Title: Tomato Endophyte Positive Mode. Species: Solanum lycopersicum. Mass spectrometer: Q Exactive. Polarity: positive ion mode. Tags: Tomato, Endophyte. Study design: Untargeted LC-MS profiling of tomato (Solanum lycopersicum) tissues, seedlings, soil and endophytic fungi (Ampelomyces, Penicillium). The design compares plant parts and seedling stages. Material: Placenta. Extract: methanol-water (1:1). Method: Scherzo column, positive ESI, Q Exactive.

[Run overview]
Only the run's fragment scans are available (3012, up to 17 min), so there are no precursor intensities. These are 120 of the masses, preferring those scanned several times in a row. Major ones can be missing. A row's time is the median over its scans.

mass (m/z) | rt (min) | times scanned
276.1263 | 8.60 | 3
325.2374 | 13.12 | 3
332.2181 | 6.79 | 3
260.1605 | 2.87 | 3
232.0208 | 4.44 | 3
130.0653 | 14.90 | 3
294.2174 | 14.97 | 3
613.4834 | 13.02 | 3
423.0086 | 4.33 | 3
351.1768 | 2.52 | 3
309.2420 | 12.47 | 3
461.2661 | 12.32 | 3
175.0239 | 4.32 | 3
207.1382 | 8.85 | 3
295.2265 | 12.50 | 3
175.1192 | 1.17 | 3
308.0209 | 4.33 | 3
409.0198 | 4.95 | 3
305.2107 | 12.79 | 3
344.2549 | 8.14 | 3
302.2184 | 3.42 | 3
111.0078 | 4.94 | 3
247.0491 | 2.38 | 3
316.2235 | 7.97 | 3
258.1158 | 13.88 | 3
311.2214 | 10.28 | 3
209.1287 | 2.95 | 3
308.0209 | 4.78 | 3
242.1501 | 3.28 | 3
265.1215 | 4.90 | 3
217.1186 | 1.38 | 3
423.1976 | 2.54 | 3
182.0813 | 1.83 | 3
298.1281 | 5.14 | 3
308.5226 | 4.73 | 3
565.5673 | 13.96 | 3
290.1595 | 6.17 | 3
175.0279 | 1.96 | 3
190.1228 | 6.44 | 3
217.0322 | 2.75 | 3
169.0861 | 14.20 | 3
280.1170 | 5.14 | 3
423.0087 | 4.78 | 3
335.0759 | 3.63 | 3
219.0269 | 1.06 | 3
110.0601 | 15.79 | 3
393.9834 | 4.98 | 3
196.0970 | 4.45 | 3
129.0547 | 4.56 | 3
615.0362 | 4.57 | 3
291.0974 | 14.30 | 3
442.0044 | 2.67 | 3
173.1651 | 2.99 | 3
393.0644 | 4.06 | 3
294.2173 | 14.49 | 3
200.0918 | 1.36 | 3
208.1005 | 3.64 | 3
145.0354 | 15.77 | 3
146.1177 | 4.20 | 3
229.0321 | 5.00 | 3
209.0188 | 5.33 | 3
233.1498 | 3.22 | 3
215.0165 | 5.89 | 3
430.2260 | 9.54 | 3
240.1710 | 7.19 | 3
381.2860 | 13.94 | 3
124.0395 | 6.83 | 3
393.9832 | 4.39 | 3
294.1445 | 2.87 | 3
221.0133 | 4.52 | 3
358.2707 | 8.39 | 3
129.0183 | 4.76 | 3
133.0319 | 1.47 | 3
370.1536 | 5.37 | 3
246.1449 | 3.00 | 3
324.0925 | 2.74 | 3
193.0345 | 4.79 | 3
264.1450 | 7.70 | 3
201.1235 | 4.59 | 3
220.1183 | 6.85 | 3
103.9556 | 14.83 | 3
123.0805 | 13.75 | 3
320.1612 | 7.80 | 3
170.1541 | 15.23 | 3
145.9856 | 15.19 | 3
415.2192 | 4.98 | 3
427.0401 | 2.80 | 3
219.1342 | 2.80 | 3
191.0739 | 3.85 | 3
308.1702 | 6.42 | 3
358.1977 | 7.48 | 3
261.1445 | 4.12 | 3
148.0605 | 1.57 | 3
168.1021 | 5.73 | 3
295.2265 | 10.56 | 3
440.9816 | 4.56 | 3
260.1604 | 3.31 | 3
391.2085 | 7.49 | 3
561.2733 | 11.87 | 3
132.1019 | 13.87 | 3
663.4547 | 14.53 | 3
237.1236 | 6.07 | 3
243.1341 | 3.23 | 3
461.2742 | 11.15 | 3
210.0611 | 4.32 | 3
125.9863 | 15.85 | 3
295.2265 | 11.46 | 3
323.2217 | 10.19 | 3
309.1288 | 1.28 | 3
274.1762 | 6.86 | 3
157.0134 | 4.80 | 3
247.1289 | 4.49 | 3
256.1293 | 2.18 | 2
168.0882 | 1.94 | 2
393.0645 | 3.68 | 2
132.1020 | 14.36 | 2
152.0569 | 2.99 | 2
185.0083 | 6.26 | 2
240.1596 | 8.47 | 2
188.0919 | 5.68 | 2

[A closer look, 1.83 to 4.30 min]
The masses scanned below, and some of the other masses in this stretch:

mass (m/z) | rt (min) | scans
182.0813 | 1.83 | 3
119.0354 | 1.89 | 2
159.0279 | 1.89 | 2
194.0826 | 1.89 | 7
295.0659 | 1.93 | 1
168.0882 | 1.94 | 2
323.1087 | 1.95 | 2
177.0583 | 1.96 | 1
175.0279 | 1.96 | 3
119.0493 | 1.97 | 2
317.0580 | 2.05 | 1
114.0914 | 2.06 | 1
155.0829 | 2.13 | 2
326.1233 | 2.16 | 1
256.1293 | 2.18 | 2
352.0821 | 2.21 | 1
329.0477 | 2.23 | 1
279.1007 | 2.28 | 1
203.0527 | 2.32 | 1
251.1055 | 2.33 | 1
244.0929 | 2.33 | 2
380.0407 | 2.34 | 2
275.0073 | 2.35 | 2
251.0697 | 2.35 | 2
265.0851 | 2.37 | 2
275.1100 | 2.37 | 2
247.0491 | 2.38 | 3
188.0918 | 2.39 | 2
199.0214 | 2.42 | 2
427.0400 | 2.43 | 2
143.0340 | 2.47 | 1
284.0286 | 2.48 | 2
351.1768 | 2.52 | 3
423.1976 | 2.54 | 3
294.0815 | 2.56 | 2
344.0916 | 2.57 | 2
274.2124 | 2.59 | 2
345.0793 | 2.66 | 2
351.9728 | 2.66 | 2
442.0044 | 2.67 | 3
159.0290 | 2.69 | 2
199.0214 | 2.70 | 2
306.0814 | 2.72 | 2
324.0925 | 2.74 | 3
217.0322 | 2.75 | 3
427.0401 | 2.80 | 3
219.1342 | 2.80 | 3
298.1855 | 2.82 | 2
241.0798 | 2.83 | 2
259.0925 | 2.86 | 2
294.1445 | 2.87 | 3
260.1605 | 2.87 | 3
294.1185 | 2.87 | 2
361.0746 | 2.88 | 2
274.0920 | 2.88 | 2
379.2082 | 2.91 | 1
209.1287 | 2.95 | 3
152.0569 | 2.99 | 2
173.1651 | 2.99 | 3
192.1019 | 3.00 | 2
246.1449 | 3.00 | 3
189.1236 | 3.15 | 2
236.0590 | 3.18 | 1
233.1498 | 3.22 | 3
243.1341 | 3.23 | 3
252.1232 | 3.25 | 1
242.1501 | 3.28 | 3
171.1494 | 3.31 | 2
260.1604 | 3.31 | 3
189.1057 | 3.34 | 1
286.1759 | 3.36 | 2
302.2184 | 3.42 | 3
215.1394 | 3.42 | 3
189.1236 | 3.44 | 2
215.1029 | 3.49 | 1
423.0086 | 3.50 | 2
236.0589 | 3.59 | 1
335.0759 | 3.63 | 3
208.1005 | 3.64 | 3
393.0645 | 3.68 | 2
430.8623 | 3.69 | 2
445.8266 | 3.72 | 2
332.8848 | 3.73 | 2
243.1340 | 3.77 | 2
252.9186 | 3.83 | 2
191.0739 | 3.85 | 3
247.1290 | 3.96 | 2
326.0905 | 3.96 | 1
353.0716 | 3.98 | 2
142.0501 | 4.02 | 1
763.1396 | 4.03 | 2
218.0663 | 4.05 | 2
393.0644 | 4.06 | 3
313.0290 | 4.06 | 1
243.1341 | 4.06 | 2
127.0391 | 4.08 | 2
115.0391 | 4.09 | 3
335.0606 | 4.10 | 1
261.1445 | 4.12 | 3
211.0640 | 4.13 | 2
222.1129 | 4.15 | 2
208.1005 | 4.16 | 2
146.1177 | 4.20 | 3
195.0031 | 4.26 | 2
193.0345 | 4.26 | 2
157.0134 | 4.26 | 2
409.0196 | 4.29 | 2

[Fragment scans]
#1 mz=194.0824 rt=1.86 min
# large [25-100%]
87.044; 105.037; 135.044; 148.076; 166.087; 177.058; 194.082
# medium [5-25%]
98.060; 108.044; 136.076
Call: Ion formula C10H12NO3+; adduct and structure open. Estimated probability 0.99.
Fragment ions: 194.082 C10H12NO3+ (precursor); 166.087 C9H12NO2+ (loss of CO); 148.076 C9H10NO+ (loss of CH2O2); 136.076 C8H10NO+ (loss of C2H2O2); 135.044 C8H7O2+ (loss of C2H5NO); 108.044 C6H6NO+ (loss of C4H6O2); 98.060 C5H8NO+ (loss of C5H4O2); 87.044 C4H7O2+ (loss of C6H5NO)

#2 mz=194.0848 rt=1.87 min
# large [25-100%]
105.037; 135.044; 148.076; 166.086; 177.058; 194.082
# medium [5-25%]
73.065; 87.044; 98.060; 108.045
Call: Precursor loses NH3 to 177.058. Low-mass fragments fit 87.044 C4H7O2+, 73.065 C4H9O+.

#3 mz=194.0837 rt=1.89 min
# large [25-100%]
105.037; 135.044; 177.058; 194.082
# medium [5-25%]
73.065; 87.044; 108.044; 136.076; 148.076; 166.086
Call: C7H16NO3S+; most likely C7H15NO3S as [M+H]+. No structure assigned. Estimated probability 0.91. Class: Carboxylic acids and derivatives. This scan alone may not settle the call.
Fragment ions: 177.058 C7H13O3S+ (loss of NH3); 108.044 C6H6NO+; 105.037 C4H9OS+ (loss of C3H7NO2); 87.044 C4H7O2+ (loss of C3H9NOS); 73.065 C4H9O+ (loss of C3H7NO2S)
Ranked candidates for C7H15NO3S [M+H]+: 2-amino-3-(4-hydroxybutylsulfanyl)propanoic acid, NC(CSCCCCO)C(=O)O (in silico) (0.14); something else (0.86)

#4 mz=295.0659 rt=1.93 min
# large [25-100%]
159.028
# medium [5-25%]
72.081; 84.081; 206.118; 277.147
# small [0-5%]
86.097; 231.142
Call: Low-mass fragments fit 84.081 C5H10N+, 72.081 C4H10N+.

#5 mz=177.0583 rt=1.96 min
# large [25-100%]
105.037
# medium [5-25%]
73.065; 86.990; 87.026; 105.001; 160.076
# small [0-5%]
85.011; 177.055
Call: Ion formula C7H13O3S+; adduct and structure open. Estimated probability 0.91.
Fragment ions: 105.037 C4H9OS+ (loss of C3H4O2); 105.001 C3H5O2S+ (loss of C4H8O); 87.026 C4H7S+ (loss of C3H6O3); 86.990 C3H3OS+ (loss of C4H10O2); 85.011 C4H5S+ (loss of C3H8O3); 73.065 C4H9O+ (loss of C3H4O2S)

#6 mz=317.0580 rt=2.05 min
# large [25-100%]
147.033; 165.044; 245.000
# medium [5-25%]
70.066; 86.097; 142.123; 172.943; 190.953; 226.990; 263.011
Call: Reads as metal adduct ion. Estimated probability 0.55.

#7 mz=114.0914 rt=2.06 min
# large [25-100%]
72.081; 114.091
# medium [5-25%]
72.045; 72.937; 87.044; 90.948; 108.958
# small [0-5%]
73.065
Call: Ion formula C6H12NO+; adduct and structure open. Estimated probability 0.99.
Fragment ions: 114.091 C6H12NO+ (precursor); 73.065 C4H9O+ (loss of C2H3N); 72.081 C4H10N+ (loss of C2H2O); 72.045 C3H6NO+ (loss of C3H6)

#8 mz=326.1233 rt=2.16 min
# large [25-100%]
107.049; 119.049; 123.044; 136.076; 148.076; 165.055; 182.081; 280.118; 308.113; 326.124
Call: Ion formula C15H20NO7+; adduct and structure open. Estimated probability 1.00. Class: Carboxylic acids and derivatives.
Fragment ions: 326.124 C15H20NO7+ (precursor); 308.113 C15H18NO6+ (loss of H2O); 280.118 C14H18NO5+ (loss of CH2O2); 182.081 C9H12NO3+ (loss of C6H8O4); 165.055 C9H9O3+ (loss of C6H11NO4); 148.076 C9H10NO+ (loss of C6H10O6); 136.076 C8H10NO+ (loss of C7H10O6); 123.044 C7H7O2+; 119.049 C8H7O+; 107.049 C7H7O+

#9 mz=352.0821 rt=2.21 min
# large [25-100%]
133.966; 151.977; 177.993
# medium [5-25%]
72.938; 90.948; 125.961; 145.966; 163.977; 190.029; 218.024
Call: Reads as iron adduct ion (FeC12H24O8+). Estimated probability 0.87.

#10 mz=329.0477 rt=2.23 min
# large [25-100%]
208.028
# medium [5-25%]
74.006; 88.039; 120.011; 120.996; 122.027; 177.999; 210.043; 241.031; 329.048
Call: C9H17N2O7S2+; most likely C9H16N2O7S2 as [M+H]+. No structure assigned. Estimated probability 0.99.
Fragment ions: 329.048 C9H17N2O7S2+ (precursor); 241.031 C6H13N2O4S2+ (loss of C3H4O3); 210.043 C6H12NO5S+ (loss of C3H5NO2S); 208.028 C6H10NO5S+ (loss of C3H7NO2S); 122.027 C3H8NO2S+; 120.996 C3H5O3S+; 120.011 C3H6NO2S+; 88.039 C3H6NO2+; 74.006 C2H4NS+
Ranked candidates for C9H16N2O7S2 [M+H]+: NC(CSSCC(NC(=O)C(O)CO)C(=O)O)C(=O)O (0.19); NC(CSSCC(N)C(=O)OCC(O)C(=O)O)C(=O)O (in silico) (0.05); something else (0.76)

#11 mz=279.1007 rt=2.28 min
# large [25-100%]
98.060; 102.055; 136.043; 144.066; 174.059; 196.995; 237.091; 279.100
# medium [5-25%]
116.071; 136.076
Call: C10H19N2O5S+; most likely C10H18N2O5S as [M+H]+. No structure assigned. Estimated probability 0.99.
Fragment ions: 279.100 C10H19N2O5S+ (precursor); 237.091 C8H17N2O4S+ (loss of C2H2O); 174.059 C7H12NO2S+ (loss of C3H7NO3); 144.066 C6H10NO3+ (loss of C4H9NO2S); 136.076 C8H10NO+; 136.043 C4H10NO2S+ (loss of C6H9NO3); 116.071 C5H10NO2+ (loss of C5H9NO3S); 102.055 C4H8NO2+ (loss of C6H11NO3S); 98.060 C5H8NO+ (loss of C5H11NO4S)
Ranked candidates for C10H18N2O5S [M+H]+: CC(=O)NC(CCSCCC(N)C(=O)O)C(=O)O (in silico) (0.17); something else (0.83)

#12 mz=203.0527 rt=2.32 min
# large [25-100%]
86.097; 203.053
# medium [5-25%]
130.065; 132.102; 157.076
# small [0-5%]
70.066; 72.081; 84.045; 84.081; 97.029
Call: Low-mass fragments fit 157.076 C10H9N2+, 130.065 C9H8N+, 84.045 C4H6NO+.

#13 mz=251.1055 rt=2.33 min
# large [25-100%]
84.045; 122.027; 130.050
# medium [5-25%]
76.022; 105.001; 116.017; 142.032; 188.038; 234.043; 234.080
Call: Formula candidates: C9H19N2O4S+ 0.87. If right, neutral C9H18N2O4S, [M+H]+. Under C9H19N2O4S+: assigned ions: 234.080 C9H16NO4S+, 188.038 C7H10NO3S+, 142.032 C6H8NOS+, 130.050 C5H8NO3+, 122.027 C3H8NO2S+, 116.017 C4H6NOS+, 105.001 C3H5O2S+, 84.045 C4H6NO+, 76.022 C2H6NS+. Precursor loses NH3 to 234.080.

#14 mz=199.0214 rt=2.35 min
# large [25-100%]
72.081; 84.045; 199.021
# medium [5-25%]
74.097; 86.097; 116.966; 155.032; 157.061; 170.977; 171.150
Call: Best ion formula, uncertain: C6H8NaO6+. Some main peaks are unassigned, so the spectrum may be mixed.

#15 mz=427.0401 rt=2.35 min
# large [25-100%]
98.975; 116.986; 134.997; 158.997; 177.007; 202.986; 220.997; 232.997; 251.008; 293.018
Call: Formula candidates: C11H15N4O12S+ 0.22. Precursor loses C6H8O6 to 251.008.

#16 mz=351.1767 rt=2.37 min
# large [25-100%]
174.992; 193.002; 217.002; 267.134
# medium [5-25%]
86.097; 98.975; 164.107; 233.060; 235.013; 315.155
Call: Ion formula C14H27N2O8+; adduct and structure open. This scan alone may not settle the call.

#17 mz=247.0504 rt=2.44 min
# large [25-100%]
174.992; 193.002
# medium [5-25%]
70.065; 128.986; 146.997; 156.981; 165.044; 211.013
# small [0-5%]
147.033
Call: Reads as metal adduct ion. Estimated probability 0.75.

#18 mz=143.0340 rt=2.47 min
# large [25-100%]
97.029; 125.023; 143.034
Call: C6H7O4+; most likely C6H6O4 as [M+H]+. No structure assigned. Estimated probability 0.72.
Fragment ions: 143.034 C6H7O4+ (precursor); 125.023 C6H5O3+ (loss of H2O); 97.029 C5H5O2+ (loss of CH2O2)

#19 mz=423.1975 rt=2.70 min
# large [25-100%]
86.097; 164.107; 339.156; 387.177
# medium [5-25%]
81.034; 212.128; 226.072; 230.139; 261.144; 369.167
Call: C17H31N2O10+; most likely C17H30N2O10 as [M+H]+. No structure assigned. Estimated probability 0.93.
Fragment ions: 387.177 C17H27N2O8+ (loss of 2 H2O); 369.167 C17H25N2O7+ (loss of 3 H2O); 339.156 C16H23N2O6+; 261.144 C11H21N2O5+ (loss of C6H10O5); 230.139 C11H20NO4+ (loss of C6H11NO6); 226.072 C10H12NO5+; 212.128 C11H18NO3+; 164.107 C10H14NO+; 86.097 C5H12N+; 81.034 C5H5O+
Ranked candidates for C17H30N2O10 [M+H]+: N-Fructosyl isoleucylglutamate, CCC(C)C(NCC1(O)OCC(O)C(O)C1O)C(=O)NC(CCC(=O)O)C(=O)O (0.14); CC(C)CC(NCC(=O)C(O)C(O)C(O)CO)C(=O)NC(CCC(=O)O)C(=O)O (in silico) (0.10); something else (0.76)

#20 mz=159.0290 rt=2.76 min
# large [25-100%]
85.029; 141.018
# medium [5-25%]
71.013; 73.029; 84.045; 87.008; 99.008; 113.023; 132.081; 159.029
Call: Ion formula C6H7O5+; adduct and structure open. Estimated probability 1.00.
Fragment ions: 159.029 C6H7O5+ (precursor); 141.018 C6H5O4+ (loss of H2O); 113.023 C5H5O3+ (loss of CH2O2); 99.008 C4H3O3+ (loss of C2H4O2); 87.008 C3H3O3+ (loss of C3H4O2); 85.029 C4H5O2+ (loss of C2H2O3); 73.029 C3H5O2+ (loss of C3H2O3); 71.013 C3H3O2+ (loss of C3H4O3)

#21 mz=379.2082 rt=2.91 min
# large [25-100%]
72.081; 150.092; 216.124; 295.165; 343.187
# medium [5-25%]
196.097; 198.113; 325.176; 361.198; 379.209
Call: C16H31N2O8+; most likely C16H30N2O8 as [M+H]+. No structure assigned. Estimated probability 0.96. Class: Carboxylic acids and derivatives.
Fragment ions: 379.209 C16H31N2O8+ (precursor); 361.198 C16H29N2O7+ (loss of H2O); 343.187 C16H27N2O6+ (loss of 2 H2O); 325.176 C16H25N2O5+ (loss of 3 H2O); 295.165 C15H23N2O4+; 216.124 C10H18NO4+ (loss of C6H13NO4); 198.113 C10H16NO3+ (loss of C6H15NO5); 196.097 C10H14NO3+; 150.092 C9H12NO+; 72.081 C4H10N+
Ranked candidates for C16H30N2O8 [M+H]+: CC(C)C(NC(=O)C(NCC(=O)C(O)C(O)C(O)CO)C(C)C)C(=O)O (in silico) (0.12); CC(C)C(NC(=O)C(NCC1(O)OC(CO)C(O)C1O)C(C)C)C(=O)O (in silico) (0.04); something else (0.84)

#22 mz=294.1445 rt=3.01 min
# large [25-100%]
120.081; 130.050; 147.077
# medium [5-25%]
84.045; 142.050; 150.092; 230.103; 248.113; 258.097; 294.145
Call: [M+H]+ of C14H19N3O4; probably Phe-Gln, NC(=O)CCC(NC(=O)C(N)Cc1ccccc1)C(=O)O or a near isomer. Estimated probability 0.88. Class: Carboxylic acids and derivatives.
Fragment ions: 294.145 C14H20N3O4+ (precursor); 150.092 C9H12NO+ (loss of C5H8N2O3); 147.077 C5H11N2O3+ (loss of C9H9NO); 142.050 C6H8NO3+ (loss of C8H12N2O); 130.050 C5H8NO3+ (loss of C9H12N2O); 120.081 C8H10N+ (loss of C6H10N2O4); 84.045 C4H6NO+

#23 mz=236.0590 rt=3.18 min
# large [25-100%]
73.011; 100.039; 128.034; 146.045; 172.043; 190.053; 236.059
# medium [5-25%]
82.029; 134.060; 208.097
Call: Ion formula C8H14NO5S+; adduct and structure open. Estimated probability 0.94. Class: Carboxylic acids and derivatives.
Fragment ions: 236.059 C8H14NO5S+ (precursor); 190.053 C7H12NO3S+ (loss of CH2O2); 172.043 C7H10NO2S+ (loss of CH2O2 + H2O); 146.045 C5H8NO4+ (loss of C3H6OS); 134.060 C8H8NO+; 128.034 C5H6NO3+ (loss of C3H8O2S); 100.039 C4H6NO2+ (loss of C4H8O3S); 82.029 C4H4NO+ (loss of C4H10O4S); 73.011 C3H5S+ (loss of C5H9NO5)

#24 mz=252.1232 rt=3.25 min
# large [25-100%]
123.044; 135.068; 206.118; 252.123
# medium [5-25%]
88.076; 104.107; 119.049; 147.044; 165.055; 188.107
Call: Level 3: related to the [M+H]+ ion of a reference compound, CC(CO)NC(Cc1ccc(O)cc1)C(=O)O, with +C (+12.0000 Da). Ion C13H18NO4+, neutral C13H17NO4. The scaffold is a hypothesis.
Fragment ions: 252.123 C13H18NO4+ (precursor); 206.118 C12H16NO2+ (loss of CH2O2); 188.107 C12H14NO+ (loss of CH2O2 + H2O); 165.055 C9H9O3+ (loss of C4H9NO); 147.044 C9H7O2+ (loss of C4H11NO2); 135.068 C8H9NO+•; 123.044 C7H7O2+ (loss of C6H11NO2); 119.049 C8H7O+ (loss of C5H11NO3); 88.076 C4H10NO+ (loss of C9H8O3)

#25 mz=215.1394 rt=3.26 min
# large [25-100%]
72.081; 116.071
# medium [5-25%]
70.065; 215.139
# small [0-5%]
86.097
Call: Ion formula C10H19N2O3+; adduct and structure open. Estimated probability 1.00. Class: Carboxylic acids and derivatives.
Fragment ions: 215.139 C10H19N2O3+ (precursor); 116.071 C5H10NO2+ (loss of C5H9NO); 86.097 C5H12N+ (loss of C5H7NO3); 72.081 C4H10N+ (loss of C6H9NO3); 70.065 C4H8N+ (loss of C6H11NO3)

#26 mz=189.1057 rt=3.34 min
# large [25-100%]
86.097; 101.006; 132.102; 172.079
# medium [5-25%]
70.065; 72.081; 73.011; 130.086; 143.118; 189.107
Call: C8H17N2OS+; most likely C8H16N2OS as [M+H]+. No structure assigned. Estimated probability 0.99.
Fragment ions: 189.107 C8H17N2OS+ (precursor); 172.079 C8H14NOS+ (loss of NH3); 143.118 C7H15N2O+ (loss of CH2S); 101.006 C4H5OS+ (loss of C4H12N2); 86.097 C5H12N+ (loss of C3H5NOS); 73.011 C3H5S+ (loss of C5H12N2O); 72.081 C4H10N+ (loss of C4H7NOS); 70.065 C4H8N+ (loss of C4H9NOS)
Ranked candidates for C8H16N2OS [M+H]+: N-(4-aminobutyl)-3-methylsulfanylprop-2-enamide, CSC=CC(=O)NCCCCN (0.46); something else (0.54)

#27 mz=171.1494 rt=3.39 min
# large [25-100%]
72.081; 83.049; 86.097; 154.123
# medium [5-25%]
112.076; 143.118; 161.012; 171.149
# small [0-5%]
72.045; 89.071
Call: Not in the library, but it fragments like N1-Acetylspermidine (CC(=O)NCCCNCCCCN) offset by -17.0265 = -H3N. That gives C9H19N2O+. The scaffold is a hypothesis.
Fragment ions: 171.149 C9H19N2O+ (precursor); 154.123 C9H16NO+ (loss of NH3); 143.118 C7H15N2O+ (loss of C2H4); 112.076 C6H10NO+ (loss of C3H9N); 86.097 C5H12N+ (loss of C4H7NO); 83.049 C5H7O+ (loss of C4H12N2); 72.081 C4H10N+ (loss of C5H9NO); 72.045 C3H6NO+ (loss of C6H13N)

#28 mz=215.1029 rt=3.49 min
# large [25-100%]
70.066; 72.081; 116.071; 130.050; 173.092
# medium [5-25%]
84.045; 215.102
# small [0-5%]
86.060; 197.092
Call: Ion formula C9H15N2O4+; adduct and structure open. Estimated probability 0.99. Class: Carboxylic acids and derivatives.
Fragment ions: 215.102 C9H15N2O4+ (precursor); 197.092 C9H13N2O3+ (loss of H2O); 173.092 C7H13N2O3+ (loss of C2H2O); 130.050 C5H8NO3+ (loss of C4H7NO); 116.071 C5H10NO2+ (loss of C4H5NO2); 86.060 C4H8NO+ (loss of C5H7NO3); 84.045 C4H6NO+ (loss of C5H9NO3); 72.081 C4H10N+ (loss of C5H5NO4); 70.066 C4H8N+ (loss of C5H7NO4)

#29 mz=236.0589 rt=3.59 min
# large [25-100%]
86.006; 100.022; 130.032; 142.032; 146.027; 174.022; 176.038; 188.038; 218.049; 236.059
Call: Ion formula C8H14NO5S+; adduct and structure open. Estimated probability 0.99.
Fragment ions: 236.059 C8H14NO5S+ (precursor); 218.049 C8H12NO4S+ (loss of H2O); 188.038 C7H10NO3S+ (loss of CH4O2); 176.038 C6H10NO3S+ (loss of C2H4O2); 174.022 C6H8NO3S+ (loss of C2H6O2); 146.027 C5H8NO2S+ (loss of C3H6O3); 142.032 C6H8NOS+ (loss of C2H6O4); 130.032 C5H8NOS+ (loss of C3H6O4); 100.022 C4H6NS+ (loss of C4H8O5); 86.006 C3H4NS+ (loss of C5H10O5)

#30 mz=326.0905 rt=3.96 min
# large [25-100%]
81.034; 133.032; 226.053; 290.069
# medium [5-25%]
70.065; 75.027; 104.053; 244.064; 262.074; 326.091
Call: C11H20NO8S+; most likely C11H19NO8S as [M+H]+. No structure assigned. Estimated probability 0.99. Class: Carboxylic acids and derivatives.
Fragment ions: 326.091 C11H20NO8S+ (precursor); 290.069 C11H16NO6S+ (loss of 2 H2O); 262.074 C10H16NO5S+ (loss of CH2O2 + H2O); 244.064 C10H14NO4S+; 226.053 C10H12NO3S+; 133.032 C5H9O2S+ (loss of C6H11NO6); 104.053 C4H10NS+; 81.034 C5H5O+; 75.027 C3H7S+; 70.065 C4H8N+
Ranked candidates for C11H19NO8S [M+H]+: CSCCC(NC(=O)C1OC(O)C(O)C(O)C1O)C(=O)O (in silico) (0.17); something else (0.83)

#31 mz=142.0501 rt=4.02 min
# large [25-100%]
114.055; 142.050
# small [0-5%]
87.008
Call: Best ion formula, uncertain: C6H8NO3+. Estimated probability 0.66.
Fragment ions: 142.050 C6H8NO3+ (precursor); 114.055 C5H8NO2+ (loss of CO); 87.008 C3H3O3+ (loss of C3H5N)

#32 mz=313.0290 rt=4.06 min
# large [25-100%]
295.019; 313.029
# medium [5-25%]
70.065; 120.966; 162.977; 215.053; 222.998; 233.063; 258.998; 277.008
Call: Precursor loses H2O to 295.019, 2 H2O to 277.008, H3PO4 to 215.053. Low-mass fragments fit 70.065 C4H8N+.

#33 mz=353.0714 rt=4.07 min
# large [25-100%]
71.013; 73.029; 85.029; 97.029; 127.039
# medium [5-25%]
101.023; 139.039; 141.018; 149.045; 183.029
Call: Ion formula C12H17O12+; adduct and structure open. Estimated probability 1.00.
Fragment ions: 183.029 C8H7O5+ (loss of C4H10O7); 149.045 C5H9O5+; 141.018 C6H5O4+; 139.039 C7H7O3+; 127.039 C6H7O3+; 101.023 C4H5O3+; 97.029 C5H5O2+; 85.029 C4H5O2+; 73.029 C3H5O2+; 71.013 C3H3O2+

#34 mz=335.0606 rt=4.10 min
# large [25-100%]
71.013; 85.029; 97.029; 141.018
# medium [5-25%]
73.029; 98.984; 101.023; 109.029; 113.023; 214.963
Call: Best ion formula, uncertain: C12H15O11+. Estimated probability 0.50.
Fragment ions: 141.018 C6H5O4+ (loss of C6H10O7); 113.023 C5H5O3+; 109.029 C6H5O2+; 101.023 C4H5O3+; 97.029 C5H5O2+; 85.029 C4H5O2+; 73.029 C3H5O2+; 71.013 C3H3O2+

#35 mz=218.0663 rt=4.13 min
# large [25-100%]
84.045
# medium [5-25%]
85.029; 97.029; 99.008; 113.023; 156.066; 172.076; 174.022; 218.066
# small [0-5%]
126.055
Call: Ion formula C8H12NO6+; adduct and structure open. Estimated probability 0.97.
Fragment ions: 218.066 C8H12NO6+ (precursor); 156.066 C7H10NO3+ (loss of CH2O3); 126.055 C6H8NO2+ (loss of C2H4O4); 113.023 C5H5O3+ (loss of C3H7NO3); 99.008 C4H3O3+ (loss of C4H9NO3); 97.029 C5H5O2+ (loss of C3H7NO4); 85.029 C4H5O2+ (loss of C4H7NO4); 84.045 C4H6NO+ (loss of C4H6O5)
Ranked candidates: CC1=NC2C(O1)OC(C(=O)O)C(O)C2O as [M+H]+ (0.09); C#CNC1OC(C(=O)O)C(O)C(O)C1O as [M+H]+ (in silico) (0.06); N-acetyl-3,4,5,6-tetrahydroxyoxane-2-carboxamide, CC(=O)NC(=O)C1OC(O)C(O)C(O)C1O as [M+H-H2O]+ (0.03); something else (0.82)

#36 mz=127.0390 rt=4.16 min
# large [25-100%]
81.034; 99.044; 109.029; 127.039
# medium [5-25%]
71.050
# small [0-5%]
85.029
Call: Level 3: related to the [M+H]+ ion of a known compound, Cc1cc(O)c(C)o1, with +O -H2 (+13.9793 Da). Formula C6H6O3, [M+H]+. Reads as CH2 oxidized to a carbonyl. The link is tentative.
Fragment ions: 127.039 C6H7O3+ (precursor); 109.029 C6H5O2+ (loss of H2O); 99.044 C5H7O2+ (loss of CO); 85.029 C4H5O2+ (loss of C2H2O); 81.034 C5H5O+ (loss of CH2O2); 71.050 C4H7O+ (loss of C2O2)

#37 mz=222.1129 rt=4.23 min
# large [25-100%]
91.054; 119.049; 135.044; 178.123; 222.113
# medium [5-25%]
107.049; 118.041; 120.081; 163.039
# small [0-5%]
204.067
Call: Ion formula C12H16NO3+; adduct and structure open. Estimated probability 1.00.
Fragment ions: 222.113 C12H16NO3+ (precursor); 178.123 C11H16NO+ (loss of CO2); 163.039 C9H7O3+ (loss of C3H9N); 135.044 C8H7O2+ (loss of C4H9NO); 120.081 C8H10N+ (loss of C4H6O3); 119.049 C8H7O+ (loss of C4H9NO2); 118.041 C8H6O+•; 107.049 C7H7O+ (loss of C5H9NO2); 91.054 C7H7+ (loss of C5H9NO3)

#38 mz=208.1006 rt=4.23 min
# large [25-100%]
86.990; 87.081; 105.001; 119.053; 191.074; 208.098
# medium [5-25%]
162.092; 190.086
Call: Ion formula C8H18NO3S+; adduct and structure open. Estimated probability 0.99.
Fragment ions: 191.074 C8H15O3S+ (loss of NH3); 119.053 C5H11OS+ (loss of C3H7NO2); 105.001 C3H5O2S+ (loss of C5H13NO); 87.081 C5H11O+ (loss of C3H7NO2S); 86.990 C3H3OS+

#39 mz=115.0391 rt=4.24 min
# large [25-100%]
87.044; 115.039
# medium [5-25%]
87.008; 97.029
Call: Ion formula C5H7O3+; adduct and structure open. Estimated probability 1.00.
Fragment ions: 115.039 C5H7O3+ (precursor); 97.029 C5H5O2+ (loss of H2O); 87.044 C4H7O2+ (loss of CO); 87.008 C3H3O3+ (loss of C2H4)

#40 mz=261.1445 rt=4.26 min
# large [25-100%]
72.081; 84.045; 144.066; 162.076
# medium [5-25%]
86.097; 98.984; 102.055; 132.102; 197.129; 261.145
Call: C11H21N2O5+; most likely C11H20N2O5 as [M+H]+. No structure assigned. Estimated probability 1.00.
Fragment ions: 261.145 C11H21N2O5+ (precursor); 197.129 C10H17N2O2+ (loss of CH2O2 + H2O); 162.076 C6H12NO4+ (loss of C5H9NO); 144.066 C6H10NO3+ (loss of C5H11NO2); 132.102 C6H14NO2+ (loss of C5H7NO3); 102.055 C4H8NO2+ (loss of C7H13NO3); 86.097 C5H12N+ (loss of C6H9NO5); 84.045 C4H6NO+ (loss of C7H15NO4); 72.081 C4H10N+ (loss of C7H11NO5)

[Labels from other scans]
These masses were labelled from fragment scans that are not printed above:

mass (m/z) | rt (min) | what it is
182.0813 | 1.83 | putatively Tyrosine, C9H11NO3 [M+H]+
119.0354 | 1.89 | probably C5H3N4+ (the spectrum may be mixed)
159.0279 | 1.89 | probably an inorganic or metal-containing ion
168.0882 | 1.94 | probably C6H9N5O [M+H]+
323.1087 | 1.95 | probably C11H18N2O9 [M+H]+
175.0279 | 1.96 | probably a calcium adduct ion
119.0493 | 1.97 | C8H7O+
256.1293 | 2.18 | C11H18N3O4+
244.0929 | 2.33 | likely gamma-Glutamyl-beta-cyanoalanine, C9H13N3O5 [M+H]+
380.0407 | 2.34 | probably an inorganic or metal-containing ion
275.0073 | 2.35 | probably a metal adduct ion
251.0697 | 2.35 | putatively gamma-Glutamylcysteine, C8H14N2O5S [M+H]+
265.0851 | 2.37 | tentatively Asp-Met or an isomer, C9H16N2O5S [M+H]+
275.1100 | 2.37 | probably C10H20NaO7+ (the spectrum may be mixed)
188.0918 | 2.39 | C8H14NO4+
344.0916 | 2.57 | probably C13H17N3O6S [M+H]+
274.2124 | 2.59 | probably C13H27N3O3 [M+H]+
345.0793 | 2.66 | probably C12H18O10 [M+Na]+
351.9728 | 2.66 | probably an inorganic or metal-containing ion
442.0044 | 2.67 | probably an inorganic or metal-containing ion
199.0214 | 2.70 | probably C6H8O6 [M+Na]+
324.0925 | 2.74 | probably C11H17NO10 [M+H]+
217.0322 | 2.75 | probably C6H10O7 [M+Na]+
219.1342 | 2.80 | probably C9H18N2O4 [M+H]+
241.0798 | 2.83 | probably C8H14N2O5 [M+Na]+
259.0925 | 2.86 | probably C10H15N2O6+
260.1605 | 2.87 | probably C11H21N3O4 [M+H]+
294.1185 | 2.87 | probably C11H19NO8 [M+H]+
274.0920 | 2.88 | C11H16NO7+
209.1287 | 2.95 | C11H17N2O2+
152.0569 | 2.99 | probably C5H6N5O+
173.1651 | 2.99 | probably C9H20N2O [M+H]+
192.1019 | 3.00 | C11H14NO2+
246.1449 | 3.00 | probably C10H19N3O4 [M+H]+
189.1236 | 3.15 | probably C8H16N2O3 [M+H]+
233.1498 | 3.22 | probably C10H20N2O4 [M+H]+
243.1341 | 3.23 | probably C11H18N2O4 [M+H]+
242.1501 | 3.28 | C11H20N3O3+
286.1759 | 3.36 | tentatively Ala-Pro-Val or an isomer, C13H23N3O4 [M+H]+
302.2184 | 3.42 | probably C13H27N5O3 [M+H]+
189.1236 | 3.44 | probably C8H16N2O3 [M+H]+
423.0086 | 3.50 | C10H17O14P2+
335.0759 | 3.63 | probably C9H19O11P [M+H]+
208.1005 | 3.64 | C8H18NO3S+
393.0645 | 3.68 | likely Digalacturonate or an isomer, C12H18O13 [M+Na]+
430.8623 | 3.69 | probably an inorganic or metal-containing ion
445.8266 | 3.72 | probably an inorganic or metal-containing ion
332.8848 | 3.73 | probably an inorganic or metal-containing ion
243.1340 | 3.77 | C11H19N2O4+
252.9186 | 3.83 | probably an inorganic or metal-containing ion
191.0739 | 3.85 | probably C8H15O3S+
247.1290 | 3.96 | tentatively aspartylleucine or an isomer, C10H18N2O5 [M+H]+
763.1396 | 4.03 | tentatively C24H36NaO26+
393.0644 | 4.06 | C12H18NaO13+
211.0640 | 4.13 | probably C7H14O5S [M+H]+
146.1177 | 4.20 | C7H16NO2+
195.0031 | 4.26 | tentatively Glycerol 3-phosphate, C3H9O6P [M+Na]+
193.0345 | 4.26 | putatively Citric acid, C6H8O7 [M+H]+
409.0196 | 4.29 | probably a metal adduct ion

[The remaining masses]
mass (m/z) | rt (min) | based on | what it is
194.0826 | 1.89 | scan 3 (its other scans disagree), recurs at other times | probably C7H15NO3S [M+H]+ (perhaps background, or a peak's tail)
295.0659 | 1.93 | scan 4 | unassigned
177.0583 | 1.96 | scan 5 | C7H13O3S+
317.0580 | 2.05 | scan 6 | probably a metal adduct ion
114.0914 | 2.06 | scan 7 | C6H12NO+
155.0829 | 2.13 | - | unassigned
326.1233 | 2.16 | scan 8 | C15H20NO7+
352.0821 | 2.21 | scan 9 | probably an iron adduct ion
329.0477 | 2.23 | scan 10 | probably C9H16N2O7S2 [M+H]+
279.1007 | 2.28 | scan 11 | probably C10H18N2O5S [M+H]+
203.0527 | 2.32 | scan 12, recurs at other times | unassigned (perhaps background, or a peak's tail)
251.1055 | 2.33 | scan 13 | unassigned
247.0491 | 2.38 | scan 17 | probably a metal adduct ion
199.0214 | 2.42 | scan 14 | tentatively C6H8NaO6+ (the spectrum may be mixed)
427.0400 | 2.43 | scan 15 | unassigned
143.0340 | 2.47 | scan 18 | probably C6H6O4 [M+H]+
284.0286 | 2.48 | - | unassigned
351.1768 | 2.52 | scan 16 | probably C14H27N2O8+
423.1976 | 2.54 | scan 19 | probably C17H30N2O10 [M+H]+
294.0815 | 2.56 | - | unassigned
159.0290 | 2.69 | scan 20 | C6H7O5+
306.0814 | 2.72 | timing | probably [M+H-H2O]+ of the molecule that gives 324.0925 (C11H17NO10)
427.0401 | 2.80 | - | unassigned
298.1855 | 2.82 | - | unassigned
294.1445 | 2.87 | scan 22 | likely Phe-Gln or an isomer, C14H19N3O4 [M+H]+
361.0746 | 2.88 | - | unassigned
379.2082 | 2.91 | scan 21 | probably C16H30N2O8 [M+H]+
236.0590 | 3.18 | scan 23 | C8H14NO5S+
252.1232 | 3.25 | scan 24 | probably C13H17NO4 [M+H]+
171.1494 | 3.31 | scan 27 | C9H19N2O+
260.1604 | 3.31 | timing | probably [M+NH4]+ of the molecule that gives 243.1341 (C11H18N2O4)
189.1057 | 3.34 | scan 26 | probably C8H16N2OS [M+H]+
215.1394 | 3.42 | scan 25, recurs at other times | C10H19N2O3+ (perhaps background, or a peak's tail)
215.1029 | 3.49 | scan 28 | C9H15N2O4+
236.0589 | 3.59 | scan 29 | C8H14NO5S+
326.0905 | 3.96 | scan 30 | probably C11H19NO8S [M+H]+
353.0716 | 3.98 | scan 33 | C12H17O12+
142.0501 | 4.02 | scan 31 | tentatively C6H8NO3+
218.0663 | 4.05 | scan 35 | C8H12NO6+
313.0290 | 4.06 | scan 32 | unassigned
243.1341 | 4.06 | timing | probably [M+H-H2O]+ of the molecule that gives 261.1445 (C11H20N2O5)
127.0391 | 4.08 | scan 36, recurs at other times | probably C6H6O3 [M+H]+ (perhaps background, or a peak's tail)
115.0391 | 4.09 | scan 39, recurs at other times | C5H7O3+ (perhaps background, or a peak's tail)
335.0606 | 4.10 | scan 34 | tentatively C12H15O11+
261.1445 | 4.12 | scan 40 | probably C11H20N2O5 [M+H]+
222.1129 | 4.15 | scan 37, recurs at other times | C12H16NO3+ (perhaps background, or a peak's tail)
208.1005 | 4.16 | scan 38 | C8H18NO3S+
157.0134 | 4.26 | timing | probably [M+H-2H2O]+ of the molecule that gives 193.0345 (putatively Citric acid)

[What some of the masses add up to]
- At 2.74 min, 2 masses probably come from one molecule, C11H17NO10: 324.0925 [M+H]+ and 306.0814 [M+H-H2O]+.
- At 3.23 min, 2 masses probably come from one molecule, C11H18N2O4: 243.1341 [M+H]+ and 260.1604 [M+NH4]+.
- At 4.12 min, 2 masses probably come from one molecule, C11H20N2O5: 261.1445 [M+H]+ and 243.1341 [M+H-H2O]+.
- At 4.26 min, 2 masses probably come from one molecule, putatively Citric acid (C6H8O7): 193.0345 [M+H]+ and 157.0134 [M+H-2H2O]+.